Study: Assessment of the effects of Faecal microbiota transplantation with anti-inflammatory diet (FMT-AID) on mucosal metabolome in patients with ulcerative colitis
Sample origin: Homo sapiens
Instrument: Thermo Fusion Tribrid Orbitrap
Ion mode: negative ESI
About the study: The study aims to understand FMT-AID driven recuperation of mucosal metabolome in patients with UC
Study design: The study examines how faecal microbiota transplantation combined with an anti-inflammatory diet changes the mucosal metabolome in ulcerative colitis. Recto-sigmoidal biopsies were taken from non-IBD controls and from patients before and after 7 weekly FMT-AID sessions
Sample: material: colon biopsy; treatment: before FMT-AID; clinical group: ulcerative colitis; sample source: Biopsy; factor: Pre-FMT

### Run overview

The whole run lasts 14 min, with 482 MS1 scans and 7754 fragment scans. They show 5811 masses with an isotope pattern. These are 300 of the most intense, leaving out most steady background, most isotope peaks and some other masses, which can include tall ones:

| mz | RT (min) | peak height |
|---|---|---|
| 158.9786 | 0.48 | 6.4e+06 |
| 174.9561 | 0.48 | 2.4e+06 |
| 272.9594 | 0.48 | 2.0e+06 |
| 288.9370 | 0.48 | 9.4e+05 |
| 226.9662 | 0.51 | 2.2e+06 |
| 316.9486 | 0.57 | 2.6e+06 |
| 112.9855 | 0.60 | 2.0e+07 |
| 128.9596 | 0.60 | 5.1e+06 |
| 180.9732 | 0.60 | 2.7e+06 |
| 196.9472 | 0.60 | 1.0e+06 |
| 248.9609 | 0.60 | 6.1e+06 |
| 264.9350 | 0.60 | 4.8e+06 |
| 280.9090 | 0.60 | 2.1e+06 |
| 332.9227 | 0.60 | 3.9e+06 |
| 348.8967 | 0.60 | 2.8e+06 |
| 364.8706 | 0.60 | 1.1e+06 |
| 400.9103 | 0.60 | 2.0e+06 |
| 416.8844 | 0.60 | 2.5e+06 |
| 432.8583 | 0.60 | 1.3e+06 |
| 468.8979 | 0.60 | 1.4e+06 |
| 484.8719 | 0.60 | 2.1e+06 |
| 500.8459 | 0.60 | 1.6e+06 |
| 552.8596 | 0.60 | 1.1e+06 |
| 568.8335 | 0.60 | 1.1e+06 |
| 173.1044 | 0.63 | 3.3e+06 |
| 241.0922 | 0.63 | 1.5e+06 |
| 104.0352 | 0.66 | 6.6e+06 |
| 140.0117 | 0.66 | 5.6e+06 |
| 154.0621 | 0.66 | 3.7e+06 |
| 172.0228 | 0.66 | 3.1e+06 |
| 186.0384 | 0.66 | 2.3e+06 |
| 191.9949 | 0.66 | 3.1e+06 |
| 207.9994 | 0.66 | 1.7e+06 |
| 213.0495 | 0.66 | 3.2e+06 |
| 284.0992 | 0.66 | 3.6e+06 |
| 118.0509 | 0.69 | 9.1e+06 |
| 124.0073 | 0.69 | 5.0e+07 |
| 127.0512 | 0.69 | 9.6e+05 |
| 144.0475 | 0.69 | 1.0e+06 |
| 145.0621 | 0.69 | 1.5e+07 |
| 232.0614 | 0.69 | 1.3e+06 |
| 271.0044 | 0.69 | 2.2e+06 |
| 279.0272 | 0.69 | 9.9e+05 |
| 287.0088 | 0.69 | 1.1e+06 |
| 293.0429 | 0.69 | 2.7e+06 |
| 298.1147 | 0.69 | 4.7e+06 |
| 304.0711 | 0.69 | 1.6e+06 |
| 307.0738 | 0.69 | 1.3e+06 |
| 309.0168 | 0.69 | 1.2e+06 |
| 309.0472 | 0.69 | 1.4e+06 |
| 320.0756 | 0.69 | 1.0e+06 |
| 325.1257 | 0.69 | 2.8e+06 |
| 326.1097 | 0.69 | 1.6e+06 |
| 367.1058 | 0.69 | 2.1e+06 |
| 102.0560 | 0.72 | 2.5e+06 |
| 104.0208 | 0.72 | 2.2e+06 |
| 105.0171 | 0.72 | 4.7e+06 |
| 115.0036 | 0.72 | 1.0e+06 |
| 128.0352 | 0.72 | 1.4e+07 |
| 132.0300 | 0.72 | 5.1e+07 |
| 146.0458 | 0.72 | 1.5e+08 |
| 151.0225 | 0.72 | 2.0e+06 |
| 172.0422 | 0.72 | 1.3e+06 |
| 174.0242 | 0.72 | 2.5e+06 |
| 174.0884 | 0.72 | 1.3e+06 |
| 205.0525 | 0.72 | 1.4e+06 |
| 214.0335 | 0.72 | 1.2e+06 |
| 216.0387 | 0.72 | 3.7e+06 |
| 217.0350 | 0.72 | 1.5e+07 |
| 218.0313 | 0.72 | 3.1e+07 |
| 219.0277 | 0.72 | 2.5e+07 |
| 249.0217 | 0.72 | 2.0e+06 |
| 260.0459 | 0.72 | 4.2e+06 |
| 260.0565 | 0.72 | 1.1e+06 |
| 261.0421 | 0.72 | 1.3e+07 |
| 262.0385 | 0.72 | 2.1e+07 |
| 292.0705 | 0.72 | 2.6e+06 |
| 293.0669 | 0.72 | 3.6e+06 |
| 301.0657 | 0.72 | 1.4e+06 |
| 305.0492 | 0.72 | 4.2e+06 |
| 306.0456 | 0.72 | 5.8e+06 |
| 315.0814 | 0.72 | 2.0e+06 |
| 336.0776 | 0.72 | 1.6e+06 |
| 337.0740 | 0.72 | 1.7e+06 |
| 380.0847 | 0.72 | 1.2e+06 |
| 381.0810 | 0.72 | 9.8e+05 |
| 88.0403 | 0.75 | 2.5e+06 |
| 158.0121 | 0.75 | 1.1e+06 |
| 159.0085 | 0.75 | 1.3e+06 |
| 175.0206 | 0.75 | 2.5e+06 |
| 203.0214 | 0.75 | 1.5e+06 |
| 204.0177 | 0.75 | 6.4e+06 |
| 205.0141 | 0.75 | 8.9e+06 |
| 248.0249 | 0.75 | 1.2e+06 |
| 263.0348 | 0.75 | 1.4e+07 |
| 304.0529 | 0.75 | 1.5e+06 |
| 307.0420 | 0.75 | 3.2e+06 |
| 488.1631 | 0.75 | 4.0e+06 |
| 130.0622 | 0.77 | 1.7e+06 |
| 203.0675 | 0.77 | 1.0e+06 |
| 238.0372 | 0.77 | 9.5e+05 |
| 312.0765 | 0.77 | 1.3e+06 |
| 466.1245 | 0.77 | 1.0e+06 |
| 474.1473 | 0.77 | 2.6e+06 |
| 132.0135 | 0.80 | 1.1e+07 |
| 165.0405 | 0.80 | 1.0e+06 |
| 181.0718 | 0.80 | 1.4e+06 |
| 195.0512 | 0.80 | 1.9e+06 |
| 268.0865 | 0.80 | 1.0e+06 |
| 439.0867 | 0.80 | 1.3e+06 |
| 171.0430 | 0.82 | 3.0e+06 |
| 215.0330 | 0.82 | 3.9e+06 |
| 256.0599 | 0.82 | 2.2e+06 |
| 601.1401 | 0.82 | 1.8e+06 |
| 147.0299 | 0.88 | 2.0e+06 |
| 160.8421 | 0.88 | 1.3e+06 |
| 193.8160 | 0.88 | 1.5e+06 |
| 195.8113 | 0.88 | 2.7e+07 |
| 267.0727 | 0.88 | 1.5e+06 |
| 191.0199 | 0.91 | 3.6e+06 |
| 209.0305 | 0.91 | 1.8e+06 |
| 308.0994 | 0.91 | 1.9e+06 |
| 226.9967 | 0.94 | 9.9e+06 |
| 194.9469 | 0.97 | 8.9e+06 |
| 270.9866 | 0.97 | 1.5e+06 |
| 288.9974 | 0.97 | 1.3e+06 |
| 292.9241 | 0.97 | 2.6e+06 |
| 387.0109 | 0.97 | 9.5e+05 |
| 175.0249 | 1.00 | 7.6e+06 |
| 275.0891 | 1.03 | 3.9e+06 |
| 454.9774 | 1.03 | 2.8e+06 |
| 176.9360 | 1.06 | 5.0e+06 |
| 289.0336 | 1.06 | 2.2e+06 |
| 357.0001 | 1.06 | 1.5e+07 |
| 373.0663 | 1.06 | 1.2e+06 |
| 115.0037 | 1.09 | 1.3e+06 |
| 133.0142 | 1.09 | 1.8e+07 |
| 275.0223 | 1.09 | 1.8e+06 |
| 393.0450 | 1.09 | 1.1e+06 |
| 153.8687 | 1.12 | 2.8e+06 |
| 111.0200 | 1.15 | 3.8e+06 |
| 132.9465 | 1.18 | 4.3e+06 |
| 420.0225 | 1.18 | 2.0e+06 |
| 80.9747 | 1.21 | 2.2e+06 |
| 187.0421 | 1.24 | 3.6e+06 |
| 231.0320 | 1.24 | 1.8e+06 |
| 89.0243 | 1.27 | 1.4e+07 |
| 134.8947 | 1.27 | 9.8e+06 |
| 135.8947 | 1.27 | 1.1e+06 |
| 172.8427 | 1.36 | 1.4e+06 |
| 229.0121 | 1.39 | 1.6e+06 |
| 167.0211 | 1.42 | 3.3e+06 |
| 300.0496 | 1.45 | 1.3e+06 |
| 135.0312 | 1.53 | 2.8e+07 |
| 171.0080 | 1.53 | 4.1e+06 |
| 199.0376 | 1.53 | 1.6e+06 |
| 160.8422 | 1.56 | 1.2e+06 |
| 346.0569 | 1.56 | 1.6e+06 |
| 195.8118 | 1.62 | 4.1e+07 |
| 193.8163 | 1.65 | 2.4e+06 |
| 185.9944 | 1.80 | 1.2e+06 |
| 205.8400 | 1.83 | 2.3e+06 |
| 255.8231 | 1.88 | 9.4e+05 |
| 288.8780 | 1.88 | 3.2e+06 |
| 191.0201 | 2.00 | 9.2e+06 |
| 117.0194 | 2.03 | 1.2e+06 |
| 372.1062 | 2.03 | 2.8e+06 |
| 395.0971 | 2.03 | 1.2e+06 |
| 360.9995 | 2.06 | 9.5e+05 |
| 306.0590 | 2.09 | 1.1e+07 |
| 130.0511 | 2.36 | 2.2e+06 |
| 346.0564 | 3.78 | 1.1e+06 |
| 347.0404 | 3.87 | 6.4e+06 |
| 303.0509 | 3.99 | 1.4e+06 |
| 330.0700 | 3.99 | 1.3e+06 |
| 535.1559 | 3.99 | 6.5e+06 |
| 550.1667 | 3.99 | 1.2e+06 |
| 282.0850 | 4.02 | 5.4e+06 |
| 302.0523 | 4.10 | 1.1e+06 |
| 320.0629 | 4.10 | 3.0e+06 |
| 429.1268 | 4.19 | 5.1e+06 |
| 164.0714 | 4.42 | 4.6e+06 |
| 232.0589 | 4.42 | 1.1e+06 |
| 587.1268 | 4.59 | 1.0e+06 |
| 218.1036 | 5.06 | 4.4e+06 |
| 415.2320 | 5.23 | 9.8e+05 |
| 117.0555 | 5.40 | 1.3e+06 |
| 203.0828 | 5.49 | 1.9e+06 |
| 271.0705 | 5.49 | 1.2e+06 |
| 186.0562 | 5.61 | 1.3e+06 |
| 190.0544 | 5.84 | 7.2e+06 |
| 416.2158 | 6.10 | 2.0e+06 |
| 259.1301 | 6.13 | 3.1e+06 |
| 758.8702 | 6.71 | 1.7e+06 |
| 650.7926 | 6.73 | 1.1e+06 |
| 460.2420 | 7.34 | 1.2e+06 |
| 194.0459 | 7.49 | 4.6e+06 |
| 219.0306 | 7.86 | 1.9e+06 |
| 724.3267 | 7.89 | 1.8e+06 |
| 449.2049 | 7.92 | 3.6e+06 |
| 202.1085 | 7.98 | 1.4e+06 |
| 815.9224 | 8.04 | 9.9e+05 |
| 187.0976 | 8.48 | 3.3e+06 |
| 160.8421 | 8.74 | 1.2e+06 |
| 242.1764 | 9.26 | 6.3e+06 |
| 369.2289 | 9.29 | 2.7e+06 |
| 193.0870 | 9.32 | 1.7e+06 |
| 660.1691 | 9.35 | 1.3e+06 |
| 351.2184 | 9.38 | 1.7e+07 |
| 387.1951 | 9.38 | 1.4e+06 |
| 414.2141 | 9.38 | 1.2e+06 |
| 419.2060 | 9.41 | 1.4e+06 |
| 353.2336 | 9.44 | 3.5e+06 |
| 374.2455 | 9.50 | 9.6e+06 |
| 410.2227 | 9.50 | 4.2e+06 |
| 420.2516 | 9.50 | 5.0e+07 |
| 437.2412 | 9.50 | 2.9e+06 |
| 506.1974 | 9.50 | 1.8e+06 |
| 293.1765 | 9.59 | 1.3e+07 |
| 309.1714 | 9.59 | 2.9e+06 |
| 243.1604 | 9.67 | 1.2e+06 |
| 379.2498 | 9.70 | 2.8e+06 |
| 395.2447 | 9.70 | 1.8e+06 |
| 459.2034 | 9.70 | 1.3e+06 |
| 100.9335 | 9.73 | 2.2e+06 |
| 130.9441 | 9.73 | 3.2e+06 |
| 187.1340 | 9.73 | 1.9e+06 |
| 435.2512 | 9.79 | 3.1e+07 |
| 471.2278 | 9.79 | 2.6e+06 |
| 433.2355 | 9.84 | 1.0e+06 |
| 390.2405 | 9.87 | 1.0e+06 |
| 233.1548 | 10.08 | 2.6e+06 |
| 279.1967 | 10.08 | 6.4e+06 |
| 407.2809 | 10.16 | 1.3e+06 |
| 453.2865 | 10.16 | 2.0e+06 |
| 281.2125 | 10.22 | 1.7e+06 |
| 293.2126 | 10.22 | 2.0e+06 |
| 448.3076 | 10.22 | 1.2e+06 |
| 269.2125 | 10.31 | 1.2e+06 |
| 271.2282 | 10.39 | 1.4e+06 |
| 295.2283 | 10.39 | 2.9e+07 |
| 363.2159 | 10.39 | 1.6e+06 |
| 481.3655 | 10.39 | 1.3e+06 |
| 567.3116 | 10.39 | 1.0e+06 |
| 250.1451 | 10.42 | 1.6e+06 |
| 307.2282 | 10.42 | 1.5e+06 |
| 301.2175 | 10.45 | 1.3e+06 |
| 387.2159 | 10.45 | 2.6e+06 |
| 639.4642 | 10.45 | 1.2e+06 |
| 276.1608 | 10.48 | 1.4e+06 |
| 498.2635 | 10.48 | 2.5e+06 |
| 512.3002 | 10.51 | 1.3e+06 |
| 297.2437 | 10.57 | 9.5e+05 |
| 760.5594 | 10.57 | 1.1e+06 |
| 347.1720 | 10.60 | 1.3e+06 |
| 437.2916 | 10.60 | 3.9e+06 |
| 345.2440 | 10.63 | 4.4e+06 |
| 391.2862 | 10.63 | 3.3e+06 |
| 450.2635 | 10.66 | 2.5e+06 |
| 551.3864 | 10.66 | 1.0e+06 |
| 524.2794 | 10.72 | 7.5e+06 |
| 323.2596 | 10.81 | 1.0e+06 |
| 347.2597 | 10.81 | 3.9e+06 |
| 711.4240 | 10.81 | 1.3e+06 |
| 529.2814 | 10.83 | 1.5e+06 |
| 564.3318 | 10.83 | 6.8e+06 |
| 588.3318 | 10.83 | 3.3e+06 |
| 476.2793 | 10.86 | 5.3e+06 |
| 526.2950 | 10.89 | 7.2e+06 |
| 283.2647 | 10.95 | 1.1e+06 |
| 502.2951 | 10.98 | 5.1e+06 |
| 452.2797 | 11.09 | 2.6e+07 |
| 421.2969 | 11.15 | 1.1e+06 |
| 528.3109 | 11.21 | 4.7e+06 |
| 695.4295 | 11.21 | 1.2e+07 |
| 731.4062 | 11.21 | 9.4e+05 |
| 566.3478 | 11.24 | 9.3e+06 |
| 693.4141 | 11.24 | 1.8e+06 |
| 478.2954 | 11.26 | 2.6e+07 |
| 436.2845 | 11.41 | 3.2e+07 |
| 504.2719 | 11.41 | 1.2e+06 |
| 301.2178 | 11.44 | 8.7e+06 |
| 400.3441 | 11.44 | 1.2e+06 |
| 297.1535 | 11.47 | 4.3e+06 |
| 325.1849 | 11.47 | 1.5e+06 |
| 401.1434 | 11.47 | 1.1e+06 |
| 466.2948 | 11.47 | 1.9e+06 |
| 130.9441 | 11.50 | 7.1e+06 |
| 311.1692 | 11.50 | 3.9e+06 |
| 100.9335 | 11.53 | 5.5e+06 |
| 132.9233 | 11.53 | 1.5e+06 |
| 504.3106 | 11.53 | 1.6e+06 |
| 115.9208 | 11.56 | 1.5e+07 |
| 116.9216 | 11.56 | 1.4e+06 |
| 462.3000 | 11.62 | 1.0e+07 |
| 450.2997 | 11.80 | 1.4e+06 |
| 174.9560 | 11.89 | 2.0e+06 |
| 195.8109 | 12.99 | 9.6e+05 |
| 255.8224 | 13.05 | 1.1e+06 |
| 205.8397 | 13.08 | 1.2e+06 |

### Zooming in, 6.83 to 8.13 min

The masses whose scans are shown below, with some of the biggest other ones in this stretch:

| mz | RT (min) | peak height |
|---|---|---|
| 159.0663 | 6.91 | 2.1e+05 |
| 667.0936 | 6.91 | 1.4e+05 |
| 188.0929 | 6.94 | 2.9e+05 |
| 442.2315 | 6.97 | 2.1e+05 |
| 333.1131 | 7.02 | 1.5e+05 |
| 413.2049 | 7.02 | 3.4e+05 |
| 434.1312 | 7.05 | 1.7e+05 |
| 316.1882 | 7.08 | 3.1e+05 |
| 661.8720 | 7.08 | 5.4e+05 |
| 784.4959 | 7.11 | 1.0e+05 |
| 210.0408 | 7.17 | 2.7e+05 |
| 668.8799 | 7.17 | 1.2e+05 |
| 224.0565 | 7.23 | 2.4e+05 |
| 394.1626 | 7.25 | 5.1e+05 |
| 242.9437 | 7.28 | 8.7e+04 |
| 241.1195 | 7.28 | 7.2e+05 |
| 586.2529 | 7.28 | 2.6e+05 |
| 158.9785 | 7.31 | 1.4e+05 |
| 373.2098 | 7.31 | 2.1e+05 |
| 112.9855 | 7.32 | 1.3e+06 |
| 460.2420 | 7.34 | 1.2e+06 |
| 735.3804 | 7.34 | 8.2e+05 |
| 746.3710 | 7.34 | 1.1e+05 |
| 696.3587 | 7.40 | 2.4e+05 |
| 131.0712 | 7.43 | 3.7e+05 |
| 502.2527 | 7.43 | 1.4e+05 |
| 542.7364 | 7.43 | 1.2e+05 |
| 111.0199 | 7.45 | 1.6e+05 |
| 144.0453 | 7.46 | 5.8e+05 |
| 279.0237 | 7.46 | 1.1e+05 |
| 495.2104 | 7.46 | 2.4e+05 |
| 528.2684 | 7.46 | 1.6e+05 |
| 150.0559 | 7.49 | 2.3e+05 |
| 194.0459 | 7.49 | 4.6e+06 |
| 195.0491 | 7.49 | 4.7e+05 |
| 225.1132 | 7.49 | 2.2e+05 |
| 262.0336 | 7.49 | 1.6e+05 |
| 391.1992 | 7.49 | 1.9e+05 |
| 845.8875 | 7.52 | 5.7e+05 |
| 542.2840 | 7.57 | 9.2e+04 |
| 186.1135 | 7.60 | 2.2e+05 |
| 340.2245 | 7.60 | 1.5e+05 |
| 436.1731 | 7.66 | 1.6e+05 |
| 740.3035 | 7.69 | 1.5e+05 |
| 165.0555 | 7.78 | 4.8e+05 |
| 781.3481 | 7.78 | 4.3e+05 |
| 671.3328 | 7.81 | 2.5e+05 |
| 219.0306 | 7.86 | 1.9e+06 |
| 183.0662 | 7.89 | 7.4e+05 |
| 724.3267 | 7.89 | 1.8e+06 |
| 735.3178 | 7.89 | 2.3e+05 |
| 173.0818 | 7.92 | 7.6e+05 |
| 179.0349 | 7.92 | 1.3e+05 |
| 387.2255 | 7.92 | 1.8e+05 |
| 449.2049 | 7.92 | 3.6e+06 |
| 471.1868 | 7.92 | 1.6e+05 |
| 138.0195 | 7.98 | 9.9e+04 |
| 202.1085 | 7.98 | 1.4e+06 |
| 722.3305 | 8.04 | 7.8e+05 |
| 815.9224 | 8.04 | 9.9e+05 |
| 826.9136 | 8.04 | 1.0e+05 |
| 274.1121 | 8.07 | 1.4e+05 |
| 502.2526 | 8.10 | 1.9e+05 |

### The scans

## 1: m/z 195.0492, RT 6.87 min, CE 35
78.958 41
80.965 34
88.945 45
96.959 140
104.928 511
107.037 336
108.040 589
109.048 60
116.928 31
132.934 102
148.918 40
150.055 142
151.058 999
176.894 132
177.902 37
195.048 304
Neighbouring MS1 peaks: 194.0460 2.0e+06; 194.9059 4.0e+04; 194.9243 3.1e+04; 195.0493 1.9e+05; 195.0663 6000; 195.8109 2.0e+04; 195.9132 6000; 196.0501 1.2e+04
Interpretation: Tentative composition C9H8NO4-. The selected precursor is its M+1 isotope peak.

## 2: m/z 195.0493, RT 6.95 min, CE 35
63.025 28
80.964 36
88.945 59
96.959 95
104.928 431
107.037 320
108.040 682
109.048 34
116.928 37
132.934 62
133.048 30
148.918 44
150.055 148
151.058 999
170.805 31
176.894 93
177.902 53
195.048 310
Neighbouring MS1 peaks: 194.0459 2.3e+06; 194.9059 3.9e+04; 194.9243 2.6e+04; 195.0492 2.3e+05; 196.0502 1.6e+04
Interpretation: Ion formula C9H8NO4-; adduct and structure open. The selected precursor is its M+1 isotope peak.

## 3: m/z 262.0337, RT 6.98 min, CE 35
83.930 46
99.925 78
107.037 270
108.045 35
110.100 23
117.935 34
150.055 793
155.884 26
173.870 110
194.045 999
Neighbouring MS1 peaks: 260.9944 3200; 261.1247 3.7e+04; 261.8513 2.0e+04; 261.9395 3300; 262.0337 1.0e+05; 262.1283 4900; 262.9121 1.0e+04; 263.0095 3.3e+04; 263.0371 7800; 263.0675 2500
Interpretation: Likely N-Acetyl Mesalazine, CC(=O)Nc1ccc(O)c(C(=O)O)c1 (C9H9NO4, [M-H+HCOONa]-). Another ion of the same compound would help confirm this.
Annotated peaks:
107.037 C6H5NO-•
150.055 C8H8NO2- (*c1cc(NC(C)=O)ccc1O)
194.045 C9H8NO4- (CHNaO2 lost)

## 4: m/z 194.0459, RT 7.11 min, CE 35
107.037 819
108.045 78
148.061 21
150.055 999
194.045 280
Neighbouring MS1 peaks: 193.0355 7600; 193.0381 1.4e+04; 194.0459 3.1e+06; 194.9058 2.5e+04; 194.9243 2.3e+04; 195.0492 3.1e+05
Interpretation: Elutes with scan 3, and together they fit one molecule, C9H9NO4, as [M-H+HCOONa]- there and [M-H]- here. That would make the ion C9H8NO4-.
Annotated peaks:
107.037 C6H5NO-•
108.045 C6H6NO- (C3H2O3 lost)
150.055 C8H8NO2- (CO2 lost)
194.045 precursor

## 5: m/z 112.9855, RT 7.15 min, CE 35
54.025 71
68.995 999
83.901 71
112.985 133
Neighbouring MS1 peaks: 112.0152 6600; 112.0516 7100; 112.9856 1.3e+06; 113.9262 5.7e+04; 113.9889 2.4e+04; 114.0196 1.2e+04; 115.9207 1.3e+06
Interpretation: Ion formula C2F3O2-; adduct and structure open. Class: Carboxylic acids and derivatives.
Annotated peaks:
68.995 CF3- (CO2 lost)
112.985 precursor

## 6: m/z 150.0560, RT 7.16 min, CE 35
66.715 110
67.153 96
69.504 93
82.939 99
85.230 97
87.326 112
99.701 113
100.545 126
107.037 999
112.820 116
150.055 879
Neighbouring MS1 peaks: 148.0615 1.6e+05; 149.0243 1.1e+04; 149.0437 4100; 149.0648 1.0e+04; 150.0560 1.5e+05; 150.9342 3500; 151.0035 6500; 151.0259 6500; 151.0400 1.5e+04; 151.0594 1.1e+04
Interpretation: Appears at about the same time as scan 3, which has this ion among its fragments, so it may be a piece formed before the scan. From this scan alone: Ion C8H8NO2-, likely [M-H]- of C8H9NO2; structure open. A better scan would help confirm this.
Candidates for C8H9NO2 [M-H]-, with the chance of each:
Acetaminophen, CC(=O)Nc1ccc(O)cc1 (0.47)
2-Acetamidophenol, CC(=O)Nc1ccccc1O (0.04)
other (0.49)
Annotated peaks:
107.037 C6H5NO-•
150.055 precursor

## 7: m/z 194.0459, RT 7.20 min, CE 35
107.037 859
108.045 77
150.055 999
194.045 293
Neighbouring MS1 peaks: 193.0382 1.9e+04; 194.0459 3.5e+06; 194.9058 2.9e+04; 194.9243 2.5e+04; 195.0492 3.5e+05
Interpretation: This mass peaks at the same time as that of scan 3, and together they fit one molecule, C9H9NO4, as [M-H+HCOONa]- there and [M-H]- here. So this ion is probably C9H8NO4-.
Annotated peaks:
107.037 C6H5NO-•
108.045 C6H6NO- (C3H2O3 lost)
150.055 C8H8NO2- (CO2 lost)
194.045 precursor

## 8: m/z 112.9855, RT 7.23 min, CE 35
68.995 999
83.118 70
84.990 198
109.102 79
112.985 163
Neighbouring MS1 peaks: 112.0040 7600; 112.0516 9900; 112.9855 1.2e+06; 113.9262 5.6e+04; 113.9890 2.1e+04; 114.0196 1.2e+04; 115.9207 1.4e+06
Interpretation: Ion formula C2F3O2-; adduct and structure open.
Annotated peaks:
68.995 CF3- (CO2 lost)
84.990 CF3O- (CO lost)
112.985 precursor

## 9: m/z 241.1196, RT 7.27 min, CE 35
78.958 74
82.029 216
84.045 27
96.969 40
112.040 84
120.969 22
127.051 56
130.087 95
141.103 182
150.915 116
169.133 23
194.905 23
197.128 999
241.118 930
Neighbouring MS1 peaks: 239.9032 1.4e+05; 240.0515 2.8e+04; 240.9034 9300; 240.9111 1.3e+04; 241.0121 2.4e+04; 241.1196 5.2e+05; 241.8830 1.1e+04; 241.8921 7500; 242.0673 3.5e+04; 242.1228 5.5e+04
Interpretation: Ion C11H17N2O4-, likely [M-H]- of C11H18N2O4; structure open. Class: Carboxylic acids and derivatives.
Candidates for C11H18N2O4 [M-H]-, with the chance of each:
Pyroglutamylleucine, CC(C)CC(NC(=O)C1CCC(=O)N1)C(=O)O (0.41)
PyroglutamylIsoleucine, CCC(C)C(NC(=O)C1CCC(=O)N1)C(=O)O (0.28)
2-[(5-oxopyrrolidine-2-carbonyl)amino]hexanoic acid, CCCCC(NC(=O)C1CCC(=O)N1)C(=O)O (0.05)
other (0.26)
Annotated peaks:
82.029 C4H4NO-
112.040 C5H6NO2-
127.051 C5H7N2O2-
130.087 C6H12NO2-
141.103 C7H13N2O-
197.128 C10H17N2O2- (CO2 lost)
241.118 precursor

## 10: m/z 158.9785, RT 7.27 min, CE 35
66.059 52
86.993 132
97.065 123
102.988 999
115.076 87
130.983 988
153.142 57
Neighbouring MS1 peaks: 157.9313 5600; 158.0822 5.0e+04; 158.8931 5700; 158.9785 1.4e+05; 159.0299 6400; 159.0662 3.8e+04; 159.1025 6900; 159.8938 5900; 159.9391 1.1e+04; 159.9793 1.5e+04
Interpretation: Probably not a sample metabolite as such: magnesium adduct ion, MgC3H3O6-.

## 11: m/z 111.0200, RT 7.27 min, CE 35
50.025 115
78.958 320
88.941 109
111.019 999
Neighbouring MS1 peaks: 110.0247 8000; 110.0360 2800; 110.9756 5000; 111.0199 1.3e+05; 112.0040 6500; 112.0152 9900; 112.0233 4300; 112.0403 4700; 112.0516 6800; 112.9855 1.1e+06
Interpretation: Tentative composition C4H3N2O2-.

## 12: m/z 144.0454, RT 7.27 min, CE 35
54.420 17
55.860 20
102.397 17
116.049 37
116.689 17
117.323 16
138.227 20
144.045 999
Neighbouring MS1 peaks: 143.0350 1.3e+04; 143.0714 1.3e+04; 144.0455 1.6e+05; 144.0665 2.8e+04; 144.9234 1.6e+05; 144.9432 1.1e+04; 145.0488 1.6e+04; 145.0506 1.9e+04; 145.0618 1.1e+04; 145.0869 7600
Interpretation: Ion formula C9H6NO-; adduct and structure open. A better scan would help confirm this.

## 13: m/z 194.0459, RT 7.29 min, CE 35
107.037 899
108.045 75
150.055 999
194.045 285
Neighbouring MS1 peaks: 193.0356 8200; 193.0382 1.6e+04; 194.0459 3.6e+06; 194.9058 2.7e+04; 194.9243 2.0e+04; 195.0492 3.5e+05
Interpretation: This mass peaks at the same time as that of scan 3, and together they fit one molecule, C9H9NO4, as [M-H+HCOONa]- there and [M-H]- here. That would make the ion C9H8NO4-.
Annotated peaks:
107.037 C6H5NO-•
108.045 C6H6NO- (C3H2O3 lost)
150.055 C8H8NO2- (CO2 lost)
194.045 precursor

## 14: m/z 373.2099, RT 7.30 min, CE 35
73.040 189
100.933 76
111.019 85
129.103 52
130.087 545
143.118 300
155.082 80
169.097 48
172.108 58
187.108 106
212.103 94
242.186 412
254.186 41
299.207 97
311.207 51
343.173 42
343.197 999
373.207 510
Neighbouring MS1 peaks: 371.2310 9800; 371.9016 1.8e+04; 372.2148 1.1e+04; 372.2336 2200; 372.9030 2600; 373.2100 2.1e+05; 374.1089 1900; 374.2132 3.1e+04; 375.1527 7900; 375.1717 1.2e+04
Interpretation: Ion C16H29N4O6-, likely [M-H]- of C16H30N4O6; structure open.
Annotated peaks:
73.040 C2H5N2O-
111.019 C4H3N2O2-
129.103 C6H13N2O-
130.087 C6H12NO2-
143.118 C7H15N2O-
155.082 C7H11N2O2-
169.097 C8H13N2O2-
172.108 C7H14N3O2-
187.108 C8H15N2O3-
212.103 C9H14N3O3-
242.186 C12H24N3O2-
254.186 C13H24N3O2-
299.207 C14H27N4O3- (C2H2O3 lost)
311.207 C15H27N4O3- (CH2O3 lost)
343.197 C15H27N4O5- (CH2O lost)
373.207 precursor

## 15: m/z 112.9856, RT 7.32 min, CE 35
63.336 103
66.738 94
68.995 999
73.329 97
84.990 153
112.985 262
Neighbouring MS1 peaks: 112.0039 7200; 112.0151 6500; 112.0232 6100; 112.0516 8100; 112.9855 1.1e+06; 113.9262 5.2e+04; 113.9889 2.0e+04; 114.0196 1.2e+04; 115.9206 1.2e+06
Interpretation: Ion formula C2F3O2-; adduct and structure open.
Annotated peaks:
68.995 CF3- (CO2 lost)
84.990 CF3O- (CO lost)
112.985 precursor

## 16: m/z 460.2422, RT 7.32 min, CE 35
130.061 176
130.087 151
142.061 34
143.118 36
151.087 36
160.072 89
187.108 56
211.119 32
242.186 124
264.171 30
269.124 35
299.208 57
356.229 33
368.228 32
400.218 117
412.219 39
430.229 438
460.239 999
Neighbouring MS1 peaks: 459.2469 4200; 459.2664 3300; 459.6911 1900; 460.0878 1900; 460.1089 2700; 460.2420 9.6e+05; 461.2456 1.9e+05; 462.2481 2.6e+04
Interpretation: Ion formula C19H34N5O8-; adduct and structure open. Class: Polypeptides.
Annotated peaks:
130.061 C4H8N3O2-
130.087 C6H12NO2-
142.061 C5H8N3O2-
143.118 C7H15N2O-
151.087 C8H11N2O-
160.072 C5H10N3O3-
187.108 C8H15N2O3-
211.119 C9H15N4O2-
242.186 C12H24N3O2-
264.171 C14H22N3O2-
269.124 C11H17N4O4-
299.208 C14H27N4O3-
356.229 C16H30N5O4-
368.228 C17H30N5O4- (C2H4O4 lost)
400.218 C17H30N5O6- (C2H4O2 lost)
412.219 C18H30N5O6- (CH4O2 lost)
430.229 C18H32N5O7- (CH2O lost)
460.239 precursor

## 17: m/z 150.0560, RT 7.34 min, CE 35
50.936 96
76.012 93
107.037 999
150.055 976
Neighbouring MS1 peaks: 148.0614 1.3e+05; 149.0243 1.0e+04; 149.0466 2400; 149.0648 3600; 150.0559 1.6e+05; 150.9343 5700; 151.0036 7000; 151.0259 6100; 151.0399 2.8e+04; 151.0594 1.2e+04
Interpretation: This mass peaks at the same time as that of scan 3, whose fragments include this mass, so it may be a piece formed before the scan. Going by this scan only: Tentative composition C8H8NO2-.
Candidates for C8H9NO2 [M-H]-, with the chance of each:
Acetaminophen, CC(=O)Nc1ccc(O)cc1 (0.14)
other (0.86)
Annotated peaks:
107.037 C6H5NO-•
150.055 precursor

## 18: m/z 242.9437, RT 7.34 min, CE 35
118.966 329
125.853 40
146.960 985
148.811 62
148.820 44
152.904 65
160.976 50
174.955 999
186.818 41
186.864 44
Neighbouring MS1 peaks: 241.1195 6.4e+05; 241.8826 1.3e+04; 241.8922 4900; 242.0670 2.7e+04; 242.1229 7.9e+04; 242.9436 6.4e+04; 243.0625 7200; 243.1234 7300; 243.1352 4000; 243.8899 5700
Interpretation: Likely inorganic or metal-containing ion. A better scan would help confirm this.

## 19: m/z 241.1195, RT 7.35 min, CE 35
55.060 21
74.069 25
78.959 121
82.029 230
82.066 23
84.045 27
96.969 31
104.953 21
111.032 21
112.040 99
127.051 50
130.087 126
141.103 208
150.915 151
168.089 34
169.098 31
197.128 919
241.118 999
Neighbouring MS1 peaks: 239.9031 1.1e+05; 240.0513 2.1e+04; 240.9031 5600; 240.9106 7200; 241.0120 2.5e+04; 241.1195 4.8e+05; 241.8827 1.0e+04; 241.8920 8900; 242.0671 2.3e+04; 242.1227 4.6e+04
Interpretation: Ion C11H17N2O4-, likely [M-H]- of C11H18N2O4; structure open. Class: Carboxylic acids and derivatives.
Candidates for C11H18N2O4 [M-H]-, with the chance of each:
Pyroglutamylleucine, CC(C)CC(NC(=O)C1CCC(=O)N1)C(=O)O (0.41)
PyroglutamylIsoleucine, CCC(C)C(NC(=O)C1CCC(=O)N1)C(=O)O (0.28)
2-[(5-oxopyrrolidine-2-carbonyl)amino]hexanoic acid, CCCCC(NC(=O)C1CCC(=O)N1)C(=O)O (0.05)
other (0.26)
Annotated peaks:
82.029 C4H4NO-
112.040 C5H6NO2-
127.051 C5H7N2O2-
130.087 C6H12NO2-
141.103 C7H13N2O-
197.128 C10H17N2O2- (CO2 lost)
241.118 precursor

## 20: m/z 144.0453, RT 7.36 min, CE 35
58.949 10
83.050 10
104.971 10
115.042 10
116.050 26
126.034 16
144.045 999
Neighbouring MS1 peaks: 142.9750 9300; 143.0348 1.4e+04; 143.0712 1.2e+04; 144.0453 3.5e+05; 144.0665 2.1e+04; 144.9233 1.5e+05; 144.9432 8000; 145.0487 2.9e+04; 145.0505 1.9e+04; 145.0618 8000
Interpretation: Ion C9H6NO-, likely [M-H]- of C9H7NO; structure open.
Candidates for C9H7NO [M-H]-, with the chance of each:
Indole-3-carboxaldehyde, O=Cc1c[nH]c2ccccc12 (0.49)
Indole-4-carboxaldehyde, O=Cc1cccc2[nH]ccc12 (0.04)
2H-isoindole-1-carbaldehyde, O=Cc1[nH]cc2ccccc12 (0.04)
other (0.43)
Annotated peaks:
115.042 C8H5N-•
116.050 C8H6N- (CO lost)
144.045 precursor

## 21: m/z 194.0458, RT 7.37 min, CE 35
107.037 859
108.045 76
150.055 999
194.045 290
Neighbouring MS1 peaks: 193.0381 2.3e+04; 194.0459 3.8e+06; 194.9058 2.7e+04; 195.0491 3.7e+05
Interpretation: This mass peaks at the same time as that of scan 3, and together they fit one molecule, C9H9NO4, as [M-H+HCOONa]- there and [M-H]- here. That would make the ion C9H8NO4-.
Annotated peaks:
107.037 C6H5NO-•
108.045 C6H6NO- (C3H2O3 lost)
150.055 C8H8NO2- (CO2 lost)
194.045 precursor

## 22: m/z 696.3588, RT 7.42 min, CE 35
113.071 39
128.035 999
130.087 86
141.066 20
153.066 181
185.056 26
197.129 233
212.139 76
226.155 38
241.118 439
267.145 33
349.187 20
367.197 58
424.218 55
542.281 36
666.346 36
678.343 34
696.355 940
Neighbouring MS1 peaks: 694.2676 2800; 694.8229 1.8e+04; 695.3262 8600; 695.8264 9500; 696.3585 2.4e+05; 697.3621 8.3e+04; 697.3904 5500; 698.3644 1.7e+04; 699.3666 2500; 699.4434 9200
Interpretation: Ion C31H50N7O11-, likely [M-H]- of C31H51N7O11; structure open. Class: Polypeptides.
Annotated peaks:
128.035 C5H6NO3-
130.087 C6H12NO2-
153.066 C7H9N2O2-
197.129 C10H17N2O2-
212.139 C10H18N3O2-
241.118 C11H17N2O4-
367.197 C17H27N4O5-
696.355 precursor

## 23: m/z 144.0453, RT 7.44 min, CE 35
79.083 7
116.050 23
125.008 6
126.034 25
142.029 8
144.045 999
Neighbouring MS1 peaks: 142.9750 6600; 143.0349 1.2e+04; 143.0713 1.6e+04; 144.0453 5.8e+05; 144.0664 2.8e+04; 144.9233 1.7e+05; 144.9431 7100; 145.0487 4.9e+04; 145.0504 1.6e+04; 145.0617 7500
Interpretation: Ion C9H6NO-, likely [M-H]- of C9H7NO; structure open. Class: Indoles and derivatives.
Annotated peaks:
116.050 C8H6N- (CO lost)
144.045 precursor

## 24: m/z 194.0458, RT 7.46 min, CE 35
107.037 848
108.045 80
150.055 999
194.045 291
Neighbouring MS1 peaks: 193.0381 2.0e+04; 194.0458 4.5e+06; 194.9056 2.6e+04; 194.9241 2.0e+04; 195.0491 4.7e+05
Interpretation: This mass peaks at the same time as that of scan 3, and together they fit one molecule, C9H9NO4, as [M-H+HCOONa]- there and [M-H]- here. That would make the ion C9H8NO4-.
Annotated peaks:
107.037 C6H5NO-•
108.045 C6H6NO- (C3H2O3 lost)
150.055 C8H8NO2- (CO2 lost)
194.045 precursor

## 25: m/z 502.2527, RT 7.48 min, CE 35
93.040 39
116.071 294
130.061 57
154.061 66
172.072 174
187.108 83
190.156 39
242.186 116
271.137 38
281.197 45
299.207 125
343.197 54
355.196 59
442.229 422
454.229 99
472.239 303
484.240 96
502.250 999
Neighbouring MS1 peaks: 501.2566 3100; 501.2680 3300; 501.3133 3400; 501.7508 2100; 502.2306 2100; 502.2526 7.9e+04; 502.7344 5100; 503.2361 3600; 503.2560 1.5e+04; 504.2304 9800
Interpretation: Precursor loses H2O to 484.240, CH2O to 472.239, C2H4O2 to 442.229. No confident formula. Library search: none.

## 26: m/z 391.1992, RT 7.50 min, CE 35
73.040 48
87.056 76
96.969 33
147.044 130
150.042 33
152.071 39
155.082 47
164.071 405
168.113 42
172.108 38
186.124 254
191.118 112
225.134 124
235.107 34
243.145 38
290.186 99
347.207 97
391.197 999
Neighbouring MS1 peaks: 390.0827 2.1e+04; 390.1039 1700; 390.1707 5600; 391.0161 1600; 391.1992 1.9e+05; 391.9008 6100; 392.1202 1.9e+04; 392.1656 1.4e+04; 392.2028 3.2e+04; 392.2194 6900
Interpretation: Ion C19H27N4O5-, likely [M-H]- of C19H28N4O5; structure open.
Candidates for C19H28N4O5 [M-H]-, with the chance of each:
CC(NC(=O)C(NC(=O)CN)C(C)C)C(=O)NC(Cc1ccccc1)C(=O)O (in silico) (0.17)
other (0.83)
Annotated peaks:
73.040 C2H5N2O-
87.056 C3H7N2O-
147.044 C9H7O2-
152.071 C8H10NO2-
155.082 C7H11N2O2-
164.071 C9H10NO2-
168.113 C8H14N3O-
172.108 C7H14N3O2-
186.124 C8H16N3O2-
191.118 C11H15N2O-
225.134 C10H17N4O2-
235.107 C12H15N2O3-
243.145 C10H19N4O3-
290.186 C16H24N3O2-
347.207 C18H27N4O3- (CO2 lost)
391.197 precursor

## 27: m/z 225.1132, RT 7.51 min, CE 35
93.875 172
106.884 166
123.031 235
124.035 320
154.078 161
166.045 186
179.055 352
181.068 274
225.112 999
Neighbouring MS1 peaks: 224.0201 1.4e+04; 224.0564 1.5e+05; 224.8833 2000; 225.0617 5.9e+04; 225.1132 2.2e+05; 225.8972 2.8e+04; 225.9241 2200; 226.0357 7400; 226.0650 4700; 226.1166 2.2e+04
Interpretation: Tentative composition C12H17O4-. Much of the strong signal is not assigned to this ion.

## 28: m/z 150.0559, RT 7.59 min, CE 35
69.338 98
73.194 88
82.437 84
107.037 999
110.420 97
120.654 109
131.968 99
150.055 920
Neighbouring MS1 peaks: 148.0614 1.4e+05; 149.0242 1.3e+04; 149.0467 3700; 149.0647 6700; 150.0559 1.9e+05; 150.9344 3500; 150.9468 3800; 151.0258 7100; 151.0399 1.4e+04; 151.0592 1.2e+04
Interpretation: This mass peaks at the same time as that of scan 3, whose fragments include this mass, so it may be a piece broken off in the ion source. Going by this scan only: Tentatively Acetaminophen, CC(=O)Nc1ccc(O)cc1 (C8H9NO2, [M-H]-). A better scan would help confirm this.
Candidates for C8H9NO2 [M-H]-, with the chance of each:
Acetaminophen, CC(=O)Nc1ccc(O)cc1 (0.53)
other (0.47)
Annotated peaks:
107.037 C6H5NO-•
150.055 precursor

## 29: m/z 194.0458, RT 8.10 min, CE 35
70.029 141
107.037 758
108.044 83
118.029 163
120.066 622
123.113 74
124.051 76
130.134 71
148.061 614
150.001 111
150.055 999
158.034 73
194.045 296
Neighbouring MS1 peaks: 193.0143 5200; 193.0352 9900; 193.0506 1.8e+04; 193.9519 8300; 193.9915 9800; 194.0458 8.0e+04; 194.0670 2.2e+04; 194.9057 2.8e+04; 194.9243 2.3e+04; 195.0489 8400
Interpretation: This mass peaks at the same time as that of scan 3, and the two masses fit one molecule, C9H9NO4, as [M-H+HCOONa]- there and [M-H]- here. [M-H]- of C9H9NO4; a weak lead is N-Acetyl Mesalazine, CC(=O)Nc1ccc(O)c(C(=O)O)c1 or something close to it. A better scan would help confirm this.
Candidates for C9H9NO4 [M-H]-, with the chance of each:
N-Acetyl Mesalazine, CC(=O)Nc1ccc(O)c(C(=O)O)c1 (0.30)
4-acetamidosalicylic acid, CC(=O)Nc1ccc(C(=O)O)c(O)c1 (0.04)
3-[2-(hydroxyamino)phenyl]-3-oxopropanoic acid, O=C(O)CC(=O)c1ccccc1NO (0.03)
other (0.63)
Annotated peaks:
70.029 C3H4NO-
107.037 C6H5NO-•
108.044 C6H6NO- (C3H2O3 lost)
118.029 C7H4NO- (C2H4O3 lost)
150.055 C8H8NO2- (CO2 lost)
194.045 precursor

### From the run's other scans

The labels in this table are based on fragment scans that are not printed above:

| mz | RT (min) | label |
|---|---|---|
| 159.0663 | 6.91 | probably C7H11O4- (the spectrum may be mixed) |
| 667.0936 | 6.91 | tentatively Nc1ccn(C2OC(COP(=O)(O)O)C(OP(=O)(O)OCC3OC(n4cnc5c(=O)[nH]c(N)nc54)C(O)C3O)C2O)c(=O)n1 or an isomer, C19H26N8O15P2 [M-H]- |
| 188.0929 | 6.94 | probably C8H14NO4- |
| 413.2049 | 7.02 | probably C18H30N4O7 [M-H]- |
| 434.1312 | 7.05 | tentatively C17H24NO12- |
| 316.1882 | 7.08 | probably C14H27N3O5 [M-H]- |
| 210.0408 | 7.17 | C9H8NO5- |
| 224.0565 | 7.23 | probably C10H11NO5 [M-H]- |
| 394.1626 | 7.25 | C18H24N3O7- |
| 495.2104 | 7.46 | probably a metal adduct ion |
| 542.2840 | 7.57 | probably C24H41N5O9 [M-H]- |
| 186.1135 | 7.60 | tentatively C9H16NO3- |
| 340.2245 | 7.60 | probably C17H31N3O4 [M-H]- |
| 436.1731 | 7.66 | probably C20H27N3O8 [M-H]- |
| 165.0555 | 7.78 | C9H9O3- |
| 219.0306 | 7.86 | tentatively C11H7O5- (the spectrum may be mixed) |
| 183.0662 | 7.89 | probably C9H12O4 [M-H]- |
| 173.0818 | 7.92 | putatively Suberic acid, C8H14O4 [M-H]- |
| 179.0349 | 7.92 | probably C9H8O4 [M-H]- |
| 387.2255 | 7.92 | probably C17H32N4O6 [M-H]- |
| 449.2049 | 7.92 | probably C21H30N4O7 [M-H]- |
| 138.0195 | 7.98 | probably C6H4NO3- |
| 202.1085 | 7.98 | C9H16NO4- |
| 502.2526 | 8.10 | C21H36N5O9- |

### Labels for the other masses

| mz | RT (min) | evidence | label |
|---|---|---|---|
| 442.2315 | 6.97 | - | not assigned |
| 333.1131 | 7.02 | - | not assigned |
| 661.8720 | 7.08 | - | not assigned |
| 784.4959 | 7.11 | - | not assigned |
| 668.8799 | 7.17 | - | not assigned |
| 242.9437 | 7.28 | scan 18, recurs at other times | probably an inorganic or metal-containing ion (perhaps background, or a peak's tail) |
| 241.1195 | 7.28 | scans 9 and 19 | probably C11H18N2O4 [M-H]- |
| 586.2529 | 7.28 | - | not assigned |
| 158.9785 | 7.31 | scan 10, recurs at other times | probably a magnesium adduct ion (perhaps background, or a peak's tail) |
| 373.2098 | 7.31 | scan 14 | probably C16H30N4O6 [M-H]- |
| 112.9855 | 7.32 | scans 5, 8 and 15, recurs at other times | C2F3O2- (perhaps background, or a peak's tail) |
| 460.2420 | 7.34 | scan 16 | C19H34N5O8- |
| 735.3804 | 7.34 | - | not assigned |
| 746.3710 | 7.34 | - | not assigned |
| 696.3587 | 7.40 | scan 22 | probably C31H51N7O11 [M-H]- |
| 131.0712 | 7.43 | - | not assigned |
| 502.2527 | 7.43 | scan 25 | not assigned |
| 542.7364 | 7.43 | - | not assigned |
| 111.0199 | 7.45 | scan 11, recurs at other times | tentatively C4H3N2O2- (perhaps background, or a peak's tail) |
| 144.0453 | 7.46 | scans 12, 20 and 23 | probably C9H7NO [M-H]- |
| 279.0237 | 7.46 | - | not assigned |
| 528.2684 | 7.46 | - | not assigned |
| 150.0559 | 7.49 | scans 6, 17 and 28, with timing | tentatively Acetaminophen, C8H9NO2 [M-H]-, though it may just be an in-source fragment of the molecule that gives 262.0336 (likely N-Acetyl Mesalazine) |
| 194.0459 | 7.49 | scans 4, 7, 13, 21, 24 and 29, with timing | probably [M-H]- of the molecule that gives 262.0336 (likely N-Acetyl Mesalazine) |
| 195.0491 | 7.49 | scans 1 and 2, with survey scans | probably an isotope peak of 194.0459 |
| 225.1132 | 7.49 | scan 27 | tentatively C12H17O4- (the spectrum may be mixed) |
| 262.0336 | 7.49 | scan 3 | likely N-Acetyl Mesalazine, C9H9NO4 [M-H+HCOONa]- |
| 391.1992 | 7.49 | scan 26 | probably C19H28N4O5 [M-H]- |
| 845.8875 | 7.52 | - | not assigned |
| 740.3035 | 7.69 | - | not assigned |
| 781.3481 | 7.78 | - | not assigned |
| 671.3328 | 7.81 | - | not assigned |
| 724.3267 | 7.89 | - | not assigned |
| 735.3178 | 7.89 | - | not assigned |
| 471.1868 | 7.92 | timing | probably [M+Na-2H]- of the molecule that gives 449.2049 (C21H30N4O7) |
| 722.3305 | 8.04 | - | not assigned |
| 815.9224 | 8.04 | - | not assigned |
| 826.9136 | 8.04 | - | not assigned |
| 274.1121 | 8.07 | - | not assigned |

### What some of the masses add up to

- At 7.49 min, 2 masses probably come from one molecule, likely N-Acetyl Mesalazine (C9H9NO4): 262.0336 [M-H+HCOONa]- and 194.0459 [M-H]-.
- At 7.92 min, 2 masses probably come from one molecule, C21H30N4O7: 449.2049 [M-H]- and 471.1868 [M+Na-2H]-.